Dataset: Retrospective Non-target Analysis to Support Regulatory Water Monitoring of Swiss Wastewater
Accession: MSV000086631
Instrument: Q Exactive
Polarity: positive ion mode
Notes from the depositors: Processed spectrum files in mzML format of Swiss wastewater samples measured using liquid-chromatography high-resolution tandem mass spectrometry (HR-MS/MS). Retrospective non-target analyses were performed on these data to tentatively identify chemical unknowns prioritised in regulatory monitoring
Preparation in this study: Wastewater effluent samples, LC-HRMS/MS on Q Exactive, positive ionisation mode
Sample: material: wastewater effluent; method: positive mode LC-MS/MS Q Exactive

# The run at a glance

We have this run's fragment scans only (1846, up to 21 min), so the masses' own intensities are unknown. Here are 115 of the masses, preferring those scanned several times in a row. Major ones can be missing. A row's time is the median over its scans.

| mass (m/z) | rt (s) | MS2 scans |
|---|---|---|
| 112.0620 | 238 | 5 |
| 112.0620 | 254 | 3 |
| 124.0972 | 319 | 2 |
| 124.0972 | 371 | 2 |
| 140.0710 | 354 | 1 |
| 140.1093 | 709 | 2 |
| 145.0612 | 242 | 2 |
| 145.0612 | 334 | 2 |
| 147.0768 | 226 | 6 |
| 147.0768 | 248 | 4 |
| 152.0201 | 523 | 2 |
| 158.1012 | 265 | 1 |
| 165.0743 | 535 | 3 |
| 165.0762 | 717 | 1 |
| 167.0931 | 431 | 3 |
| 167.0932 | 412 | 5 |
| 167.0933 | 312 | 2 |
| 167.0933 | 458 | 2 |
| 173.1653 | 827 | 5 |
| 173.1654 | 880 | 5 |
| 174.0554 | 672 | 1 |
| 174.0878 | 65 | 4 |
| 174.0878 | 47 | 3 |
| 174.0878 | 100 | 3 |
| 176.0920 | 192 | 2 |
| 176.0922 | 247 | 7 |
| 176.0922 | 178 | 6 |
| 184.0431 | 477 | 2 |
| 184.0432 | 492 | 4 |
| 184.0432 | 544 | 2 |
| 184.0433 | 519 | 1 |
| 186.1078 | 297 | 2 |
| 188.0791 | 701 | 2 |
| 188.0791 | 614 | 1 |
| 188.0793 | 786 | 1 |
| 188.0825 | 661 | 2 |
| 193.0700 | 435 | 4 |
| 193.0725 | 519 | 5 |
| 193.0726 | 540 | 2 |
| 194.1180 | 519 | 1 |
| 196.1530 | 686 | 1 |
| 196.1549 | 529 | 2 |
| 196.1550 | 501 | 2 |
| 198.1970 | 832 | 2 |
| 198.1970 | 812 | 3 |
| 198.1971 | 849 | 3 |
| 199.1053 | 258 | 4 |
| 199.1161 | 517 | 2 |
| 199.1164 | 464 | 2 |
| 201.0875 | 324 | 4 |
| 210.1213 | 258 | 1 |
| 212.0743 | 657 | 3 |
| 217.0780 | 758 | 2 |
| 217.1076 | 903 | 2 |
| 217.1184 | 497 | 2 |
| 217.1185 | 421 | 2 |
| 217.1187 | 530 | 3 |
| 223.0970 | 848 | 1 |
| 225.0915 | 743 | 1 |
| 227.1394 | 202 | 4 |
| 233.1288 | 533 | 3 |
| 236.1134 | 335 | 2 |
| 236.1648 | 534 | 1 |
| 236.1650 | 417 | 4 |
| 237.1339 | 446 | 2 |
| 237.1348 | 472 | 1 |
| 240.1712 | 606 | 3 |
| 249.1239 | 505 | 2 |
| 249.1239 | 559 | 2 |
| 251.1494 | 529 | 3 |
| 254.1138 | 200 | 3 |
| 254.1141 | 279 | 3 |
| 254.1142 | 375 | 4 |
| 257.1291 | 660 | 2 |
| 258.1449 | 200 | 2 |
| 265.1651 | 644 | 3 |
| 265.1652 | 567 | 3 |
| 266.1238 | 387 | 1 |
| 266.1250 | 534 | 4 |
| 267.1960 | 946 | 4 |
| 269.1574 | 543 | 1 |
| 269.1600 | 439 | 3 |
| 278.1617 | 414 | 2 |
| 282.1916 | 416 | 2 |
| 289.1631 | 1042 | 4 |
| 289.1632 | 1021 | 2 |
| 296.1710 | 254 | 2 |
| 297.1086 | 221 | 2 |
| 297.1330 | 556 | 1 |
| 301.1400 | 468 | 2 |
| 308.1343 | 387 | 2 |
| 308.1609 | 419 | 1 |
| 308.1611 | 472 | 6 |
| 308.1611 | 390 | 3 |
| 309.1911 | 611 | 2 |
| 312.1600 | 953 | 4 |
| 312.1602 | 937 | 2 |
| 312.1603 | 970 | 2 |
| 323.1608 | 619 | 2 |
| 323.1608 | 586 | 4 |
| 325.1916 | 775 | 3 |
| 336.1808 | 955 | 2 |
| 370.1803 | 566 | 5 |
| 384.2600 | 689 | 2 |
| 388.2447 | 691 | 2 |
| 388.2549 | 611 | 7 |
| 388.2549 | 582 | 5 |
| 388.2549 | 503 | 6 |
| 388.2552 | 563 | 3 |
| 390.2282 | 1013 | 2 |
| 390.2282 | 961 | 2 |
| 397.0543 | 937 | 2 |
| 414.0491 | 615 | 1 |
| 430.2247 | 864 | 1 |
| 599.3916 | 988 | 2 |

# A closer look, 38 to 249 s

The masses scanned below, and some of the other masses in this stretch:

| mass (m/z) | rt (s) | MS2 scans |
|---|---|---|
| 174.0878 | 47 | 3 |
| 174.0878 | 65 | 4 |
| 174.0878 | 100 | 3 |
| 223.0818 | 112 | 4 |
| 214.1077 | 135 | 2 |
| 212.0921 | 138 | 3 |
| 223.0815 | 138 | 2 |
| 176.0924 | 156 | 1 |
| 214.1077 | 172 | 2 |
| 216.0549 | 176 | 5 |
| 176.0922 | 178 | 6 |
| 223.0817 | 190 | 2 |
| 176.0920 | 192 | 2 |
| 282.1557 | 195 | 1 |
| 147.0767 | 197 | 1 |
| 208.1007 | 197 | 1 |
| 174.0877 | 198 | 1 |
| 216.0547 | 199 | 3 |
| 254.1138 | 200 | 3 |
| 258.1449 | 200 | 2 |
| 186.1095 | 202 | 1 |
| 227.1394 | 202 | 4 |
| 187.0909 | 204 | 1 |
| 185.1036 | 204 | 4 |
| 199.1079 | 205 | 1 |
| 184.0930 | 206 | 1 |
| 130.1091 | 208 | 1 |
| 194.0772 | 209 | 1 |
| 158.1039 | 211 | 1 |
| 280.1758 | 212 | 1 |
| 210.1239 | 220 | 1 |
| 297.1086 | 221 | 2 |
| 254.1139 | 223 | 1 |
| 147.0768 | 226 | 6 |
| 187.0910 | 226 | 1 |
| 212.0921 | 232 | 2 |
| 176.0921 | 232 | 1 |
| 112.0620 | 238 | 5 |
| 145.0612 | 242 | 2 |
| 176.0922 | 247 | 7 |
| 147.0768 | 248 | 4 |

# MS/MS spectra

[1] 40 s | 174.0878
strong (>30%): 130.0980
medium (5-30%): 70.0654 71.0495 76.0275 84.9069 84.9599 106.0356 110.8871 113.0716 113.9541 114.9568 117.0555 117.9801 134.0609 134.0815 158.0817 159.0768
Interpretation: Ion formula probably C6H12N3O3+. Confidence 0.71.
Peak formulas, by exact mass:
- 70.0654 C4H8N+ (C2H4N2O3 lost)
- 71.0495 C4H7O+ (C2H5N3O2 lost)
- 113.0716 C5H9N2O+ (CH3NO2 lost)
- 117.0555 C5H9O3+ (CH3N3 lost)
- 130.0980 C5H12N3O+ (CO2 lost)
- 134.0815 C5H12NO3+ (CN2 lost)
Candidates for C6H11N3O3 [M+H]+, with the chance of each:
- 2-oxoarginine, N=C(N)NCCCC(=O)C(=O)O: 33%
- something else: 67%

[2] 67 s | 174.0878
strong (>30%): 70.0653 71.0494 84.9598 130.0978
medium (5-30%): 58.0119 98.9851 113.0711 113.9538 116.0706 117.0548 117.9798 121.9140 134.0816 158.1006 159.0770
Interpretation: Ion formula probably C6H12N3O3+. Confidence 0.71.
Peak formulas, by exact mass:
- 70.0653 C4H8N+ (C2H4N2O3 lost)
- 71.0494 C4H7O+ (C2H5N3O2 lost)
- 113.0711 C5H9N2O+ (CH3NO2 lost)
- 116.0706 C5H10NO2+ (CH2N2O lost)
- 117.0548 C5H9O3+ (CH3N3 lost)
- 130.0978 C5H12N3O+ (CO2 lost)
- 134.0816 C5H12NO3+ (CN2 lost)
Candidates for C6H11N3O3 [M+H]+, with the chance of each:
- 2-oxoarginine, N=C(N)NCCCC(=O)C(=O)O: 33%
- something else: 67%

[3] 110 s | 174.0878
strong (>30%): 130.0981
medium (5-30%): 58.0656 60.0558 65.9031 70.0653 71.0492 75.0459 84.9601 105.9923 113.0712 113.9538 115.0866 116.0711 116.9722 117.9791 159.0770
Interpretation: Ion formula probably C6H12N3O3+. Confidence 0.71.
Peak formulas, by exact mass:
- 58.0656 C3H8N+ (C3H4N2O3 lost)
- 70.0653 C4H8N+ (C2H4N2O3 lost)
- 71.0492 C4H7O+ (C2H5N3O2 lost)
- 113.0712 C5H9N2O+ (CH3NO2 lost)
- 115.0866 C5H11N2O+ (CHNO2 lost)
- 116.0711 C5H10NO2+ (CH2N2O lost)
- 130.0981 C5H12N3O+ (CO2 lost)
Candidates for C6H11N3O3 [M+H]+, with the chance of each:
- 2-oxoarginine, N=C(N)NCCCC(=O)C(=O)O: 33%
- something else: 67%

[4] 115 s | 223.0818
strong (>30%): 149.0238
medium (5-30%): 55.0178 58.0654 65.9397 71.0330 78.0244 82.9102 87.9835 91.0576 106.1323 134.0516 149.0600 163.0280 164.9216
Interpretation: Small ions: 58.0654 C3H8N+, 55.0178 C3H3O+.

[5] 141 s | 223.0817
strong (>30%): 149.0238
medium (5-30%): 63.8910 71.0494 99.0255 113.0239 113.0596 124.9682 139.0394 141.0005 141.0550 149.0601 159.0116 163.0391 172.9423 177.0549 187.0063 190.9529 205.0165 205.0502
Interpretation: Small ions: 71.0494 C4H7O+.

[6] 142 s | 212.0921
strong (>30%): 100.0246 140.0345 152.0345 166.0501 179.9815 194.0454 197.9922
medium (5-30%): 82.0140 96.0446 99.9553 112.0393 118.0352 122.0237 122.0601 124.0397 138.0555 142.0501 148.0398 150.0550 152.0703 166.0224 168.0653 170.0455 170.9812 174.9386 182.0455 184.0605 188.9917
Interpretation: The ion is C10H14NO4+. This scan alone may not settle the call.

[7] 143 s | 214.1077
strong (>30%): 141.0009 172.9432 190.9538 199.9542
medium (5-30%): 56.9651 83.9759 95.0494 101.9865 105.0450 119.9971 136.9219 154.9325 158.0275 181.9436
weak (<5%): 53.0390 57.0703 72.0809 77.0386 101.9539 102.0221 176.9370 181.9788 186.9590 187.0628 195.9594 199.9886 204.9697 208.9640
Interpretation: Small ions: 105.0450 C6H5N2+, 95.0494 C6H7O+.

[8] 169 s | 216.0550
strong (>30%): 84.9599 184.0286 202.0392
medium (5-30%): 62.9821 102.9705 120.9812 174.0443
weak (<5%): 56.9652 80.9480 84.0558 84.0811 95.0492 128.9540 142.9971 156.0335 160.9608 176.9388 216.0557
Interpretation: Likely calcium adduct ion: CaC7H14NO4+. Confidence 0.68.

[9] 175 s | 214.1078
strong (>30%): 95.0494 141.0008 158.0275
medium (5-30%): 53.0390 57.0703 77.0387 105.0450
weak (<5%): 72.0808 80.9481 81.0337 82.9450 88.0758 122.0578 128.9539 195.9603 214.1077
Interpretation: Ion formula probably C10H16NO4+. This spectrum alone may not be enough to confirm it. Much of the strong signal is not assigned to this ion.

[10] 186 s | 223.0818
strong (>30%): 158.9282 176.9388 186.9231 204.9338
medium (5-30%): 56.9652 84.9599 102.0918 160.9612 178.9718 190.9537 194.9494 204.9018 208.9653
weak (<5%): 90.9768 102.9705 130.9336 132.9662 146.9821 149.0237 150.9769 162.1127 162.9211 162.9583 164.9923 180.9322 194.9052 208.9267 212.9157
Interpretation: Likely inorganic or metal-containing ion. Confidence 0.80.

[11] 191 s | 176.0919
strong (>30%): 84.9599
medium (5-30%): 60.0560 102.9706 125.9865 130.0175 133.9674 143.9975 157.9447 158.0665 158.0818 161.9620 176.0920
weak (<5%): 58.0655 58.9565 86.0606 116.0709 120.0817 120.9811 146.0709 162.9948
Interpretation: Ion formula probably C7H14NO4+. This scan alone may not settle the call. Much of the strong signal is not assigned to this ion.

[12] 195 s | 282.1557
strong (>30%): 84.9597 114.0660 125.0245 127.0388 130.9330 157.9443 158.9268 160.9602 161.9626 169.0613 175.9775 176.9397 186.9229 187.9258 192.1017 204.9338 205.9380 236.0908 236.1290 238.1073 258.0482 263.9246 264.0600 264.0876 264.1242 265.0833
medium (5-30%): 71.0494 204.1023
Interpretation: Small ions: 169.0613 C7H9N2O3+, 71.0494 C4H7O+.

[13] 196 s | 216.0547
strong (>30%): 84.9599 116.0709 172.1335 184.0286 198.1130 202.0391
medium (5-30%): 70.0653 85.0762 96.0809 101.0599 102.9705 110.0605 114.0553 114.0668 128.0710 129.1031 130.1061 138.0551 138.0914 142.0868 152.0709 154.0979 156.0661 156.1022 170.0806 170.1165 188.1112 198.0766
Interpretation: Neutral losses: CH4O to 184.0286. Small ions: 152.0709 C8H10NO2+, 138.0914 C8H12NO+, 138.0551 C7H8NO2+, 128.0710 C6H10NO2+, 114.0668 C4H8N3O+, 114.0553 C5H8NO2+, 110.0605 C6H8NO+, 101.0599 C5H9O2+, 96.0809 C6H10N+, 85.0762 C4H9N2+, 70.0653 C4H8N+. Possible markers: 70.0653 (proline immonium).

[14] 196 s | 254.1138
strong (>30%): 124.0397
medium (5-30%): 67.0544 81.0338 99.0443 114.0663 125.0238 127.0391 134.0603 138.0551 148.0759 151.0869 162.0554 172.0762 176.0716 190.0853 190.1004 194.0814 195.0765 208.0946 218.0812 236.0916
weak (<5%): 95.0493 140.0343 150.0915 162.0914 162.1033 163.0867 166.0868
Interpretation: Small ions: 151.0869 C8H11N2O+, 148.0759 C9H10NO+, 138.0551 C7H8NO2+, 127.0391 C6H7O3+, 125.0238 C6H5O3+, 124.0397 C6H6NO2+, 114.0663 C4H8N3O+, 99.0443 C5H7O2+, 81.0338 C5H5O+, 67.0544 C5H7+.

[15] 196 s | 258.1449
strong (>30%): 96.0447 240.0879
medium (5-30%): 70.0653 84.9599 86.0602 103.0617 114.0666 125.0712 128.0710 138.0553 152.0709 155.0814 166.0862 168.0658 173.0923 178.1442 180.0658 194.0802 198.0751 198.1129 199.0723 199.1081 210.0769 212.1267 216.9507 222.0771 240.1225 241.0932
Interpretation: Neutral losses: C3H9N to 199.0723. Small ions: 173.0923 C7H13N2O3+, 168.0658 C8H10NO3+, 152.0709 C8H10NO2+, 138.0553 C7H8NO2+, 128.0710 C6H10NO2+, 125.0712 C6H9N2O+, 114.0666 C4H8N3O+, 96.0447 C5H6NO+, 86.0602 C4H8NO+, 70.0653 C4H8N+. Possible markers: 70.0653 (proline immonium).

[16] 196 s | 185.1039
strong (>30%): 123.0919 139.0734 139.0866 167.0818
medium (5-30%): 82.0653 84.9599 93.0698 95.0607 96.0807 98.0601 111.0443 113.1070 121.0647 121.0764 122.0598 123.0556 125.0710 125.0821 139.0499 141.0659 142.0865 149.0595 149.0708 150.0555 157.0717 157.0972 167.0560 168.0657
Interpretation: Ion formula probably C7H13N4O2+.

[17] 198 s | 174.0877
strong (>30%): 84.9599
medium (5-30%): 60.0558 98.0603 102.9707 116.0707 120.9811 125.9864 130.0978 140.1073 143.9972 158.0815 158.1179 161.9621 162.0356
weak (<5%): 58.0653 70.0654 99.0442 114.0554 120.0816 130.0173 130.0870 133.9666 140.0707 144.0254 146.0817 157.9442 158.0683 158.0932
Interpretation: Ion formula probably C6H12N3O3+. This spectrum alone may not be enough to confirm it. Much of the strong signal is not assigned to this ion.

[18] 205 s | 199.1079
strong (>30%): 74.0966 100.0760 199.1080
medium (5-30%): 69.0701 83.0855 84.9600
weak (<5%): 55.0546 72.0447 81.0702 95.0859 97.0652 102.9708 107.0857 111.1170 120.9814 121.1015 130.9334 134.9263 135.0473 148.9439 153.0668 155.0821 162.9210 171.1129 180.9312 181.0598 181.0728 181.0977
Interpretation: Ion formula probably C9H15N2O3+. This spectrum alone may not be enough to confirm it. Confidence 0.80.
Peak formulas, by exact mass:
- 69.0701 C5H9+ (C4H6N2O3 lost)
- 74.0966 C4H12N+ (C5H3NO3 lost)
- 83.0855 C6H11+ (C3H4N2O3 lost)
- 100.0760 C5H10NO+ (C4H5NO2 lost)
- 111.1170 C8H15+ (CN2O3 lost)
- 181.0977 C9H13N2O2+ (H2O lost)
- 199.1080 C9H15N2O3+ (precursor)

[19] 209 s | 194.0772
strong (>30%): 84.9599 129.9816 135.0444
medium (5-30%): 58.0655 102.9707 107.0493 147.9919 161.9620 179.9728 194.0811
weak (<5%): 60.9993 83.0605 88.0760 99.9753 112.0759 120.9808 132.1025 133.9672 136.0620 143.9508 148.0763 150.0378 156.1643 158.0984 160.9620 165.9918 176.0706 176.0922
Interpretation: Small ions: 58.0655 C3H8N+.

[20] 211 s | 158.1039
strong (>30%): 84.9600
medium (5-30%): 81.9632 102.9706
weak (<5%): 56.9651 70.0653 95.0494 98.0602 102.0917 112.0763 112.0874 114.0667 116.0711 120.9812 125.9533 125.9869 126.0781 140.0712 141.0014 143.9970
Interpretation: Ion formula probably C5H12N5O+. This scan alone may not settle the call. Much of the strong signal is not assigned to this ion.

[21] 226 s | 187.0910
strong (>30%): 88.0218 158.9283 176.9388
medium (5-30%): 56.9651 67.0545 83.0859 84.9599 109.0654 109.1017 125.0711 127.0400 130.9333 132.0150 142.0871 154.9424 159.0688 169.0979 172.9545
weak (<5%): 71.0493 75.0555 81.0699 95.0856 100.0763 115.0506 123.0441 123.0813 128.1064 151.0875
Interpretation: Small ions: 125.0711 C6H9N2O+, 109.1017 C8H13+, 109.0654 C7H9O+, 83.0859 C6H11+, 67.0545 C5H7+.

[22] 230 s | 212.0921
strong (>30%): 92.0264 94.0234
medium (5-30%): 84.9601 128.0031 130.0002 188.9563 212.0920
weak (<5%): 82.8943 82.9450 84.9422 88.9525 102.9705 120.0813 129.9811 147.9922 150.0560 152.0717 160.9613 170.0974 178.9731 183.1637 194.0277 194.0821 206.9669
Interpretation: Ion formula probably C10H14NO4+. This ion alone may not settle the call. Confidence 0.75.
Peak formulas, by exact mass:
- 92.0264 C6H4O+•
- 194.0821 C10H12NO3+ (H2O lost)
- 212.0920 C10H14NO4+ (precursor)

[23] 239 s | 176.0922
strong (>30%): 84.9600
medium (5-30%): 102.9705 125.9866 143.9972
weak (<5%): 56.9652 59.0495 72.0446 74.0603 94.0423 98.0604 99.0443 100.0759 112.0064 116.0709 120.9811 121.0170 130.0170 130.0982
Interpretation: Ion formula probably C7H14NO4+. Much of the strong signal is not assigned to this ion.

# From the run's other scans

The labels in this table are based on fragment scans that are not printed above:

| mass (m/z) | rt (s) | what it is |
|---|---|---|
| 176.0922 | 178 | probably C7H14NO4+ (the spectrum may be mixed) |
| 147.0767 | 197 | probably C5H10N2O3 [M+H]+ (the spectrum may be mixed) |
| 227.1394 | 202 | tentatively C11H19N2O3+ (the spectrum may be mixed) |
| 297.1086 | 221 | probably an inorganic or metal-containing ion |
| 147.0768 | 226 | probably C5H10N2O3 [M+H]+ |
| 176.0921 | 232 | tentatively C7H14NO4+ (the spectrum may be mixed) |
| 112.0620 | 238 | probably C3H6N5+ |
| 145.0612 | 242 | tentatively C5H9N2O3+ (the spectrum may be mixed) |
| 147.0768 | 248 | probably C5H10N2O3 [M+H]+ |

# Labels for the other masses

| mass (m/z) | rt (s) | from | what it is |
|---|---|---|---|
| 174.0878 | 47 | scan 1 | tentatively C6H12N3O3+ |
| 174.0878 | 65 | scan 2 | tentatively C6H12N3O3+ |
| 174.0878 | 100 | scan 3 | tentatively C6H12N3O3+ |
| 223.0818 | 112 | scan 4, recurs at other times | unlabelled (perhaps background, or a peak's tail) |
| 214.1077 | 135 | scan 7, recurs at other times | unlabelled (perhaps background, or a peak's tail) |
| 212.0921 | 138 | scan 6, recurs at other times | probably C10H14NO4+ (perhaps background, or a peak's tail) |
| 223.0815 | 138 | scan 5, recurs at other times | unlabelled (perhaps background, or a peak's tail) |
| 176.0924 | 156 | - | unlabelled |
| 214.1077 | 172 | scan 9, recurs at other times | tentatively C10H16NO4+ (the spectrum may be mixed) (perhaps background, or a peak's tail) |
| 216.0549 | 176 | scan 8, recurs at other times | probably a calcium adduct ion (perhaps background, or a peak's tail) |
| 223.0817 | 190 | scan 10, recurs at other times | probably an inorganic or metal-containing ion (perhaps background, or a peak's tail) |
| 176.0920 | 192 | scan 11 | tentatively C7H14NO4+ (the spectrum may be mixed) |
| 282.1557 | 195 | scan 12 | unlabelled |
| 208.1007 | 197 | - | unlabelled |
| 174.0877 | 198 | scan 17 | tentatively C6H12N3O3+ (the spectrum may be mixed) |
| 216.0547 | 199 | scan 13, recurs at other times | unlabelled (perhaps background, or a peak's tail) |
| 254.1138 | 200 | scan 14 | unlabelled |
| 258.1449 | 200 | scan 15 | unlabelled |
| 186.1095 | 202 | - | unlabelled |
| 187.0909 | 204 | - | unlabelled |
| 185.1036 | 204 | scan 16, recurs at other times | tentatively C7H13N4O2+ (perhaps background, or a peak's tail) |
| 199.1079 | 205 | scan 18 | tentatively C9H15N2O3+ |
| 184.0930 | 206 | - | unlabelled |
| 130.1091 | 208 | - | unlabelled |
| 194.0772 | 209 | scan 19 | unlabelled |
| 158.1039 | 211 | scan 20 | tentatively C5H12N5O+ (the spectrum may be mixed) |
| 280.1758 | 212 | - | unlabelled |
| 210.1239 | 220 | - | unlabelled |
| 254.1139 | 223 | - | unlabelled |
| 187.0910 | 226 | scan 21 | unlabelled |
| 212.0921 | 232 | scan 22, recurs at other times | tentatively C10H14NO4+ (perhaps background, or a peak's tail) |
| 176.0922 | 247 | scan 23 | tentatively C7H14NO4+ (the spectrum may be mixed) |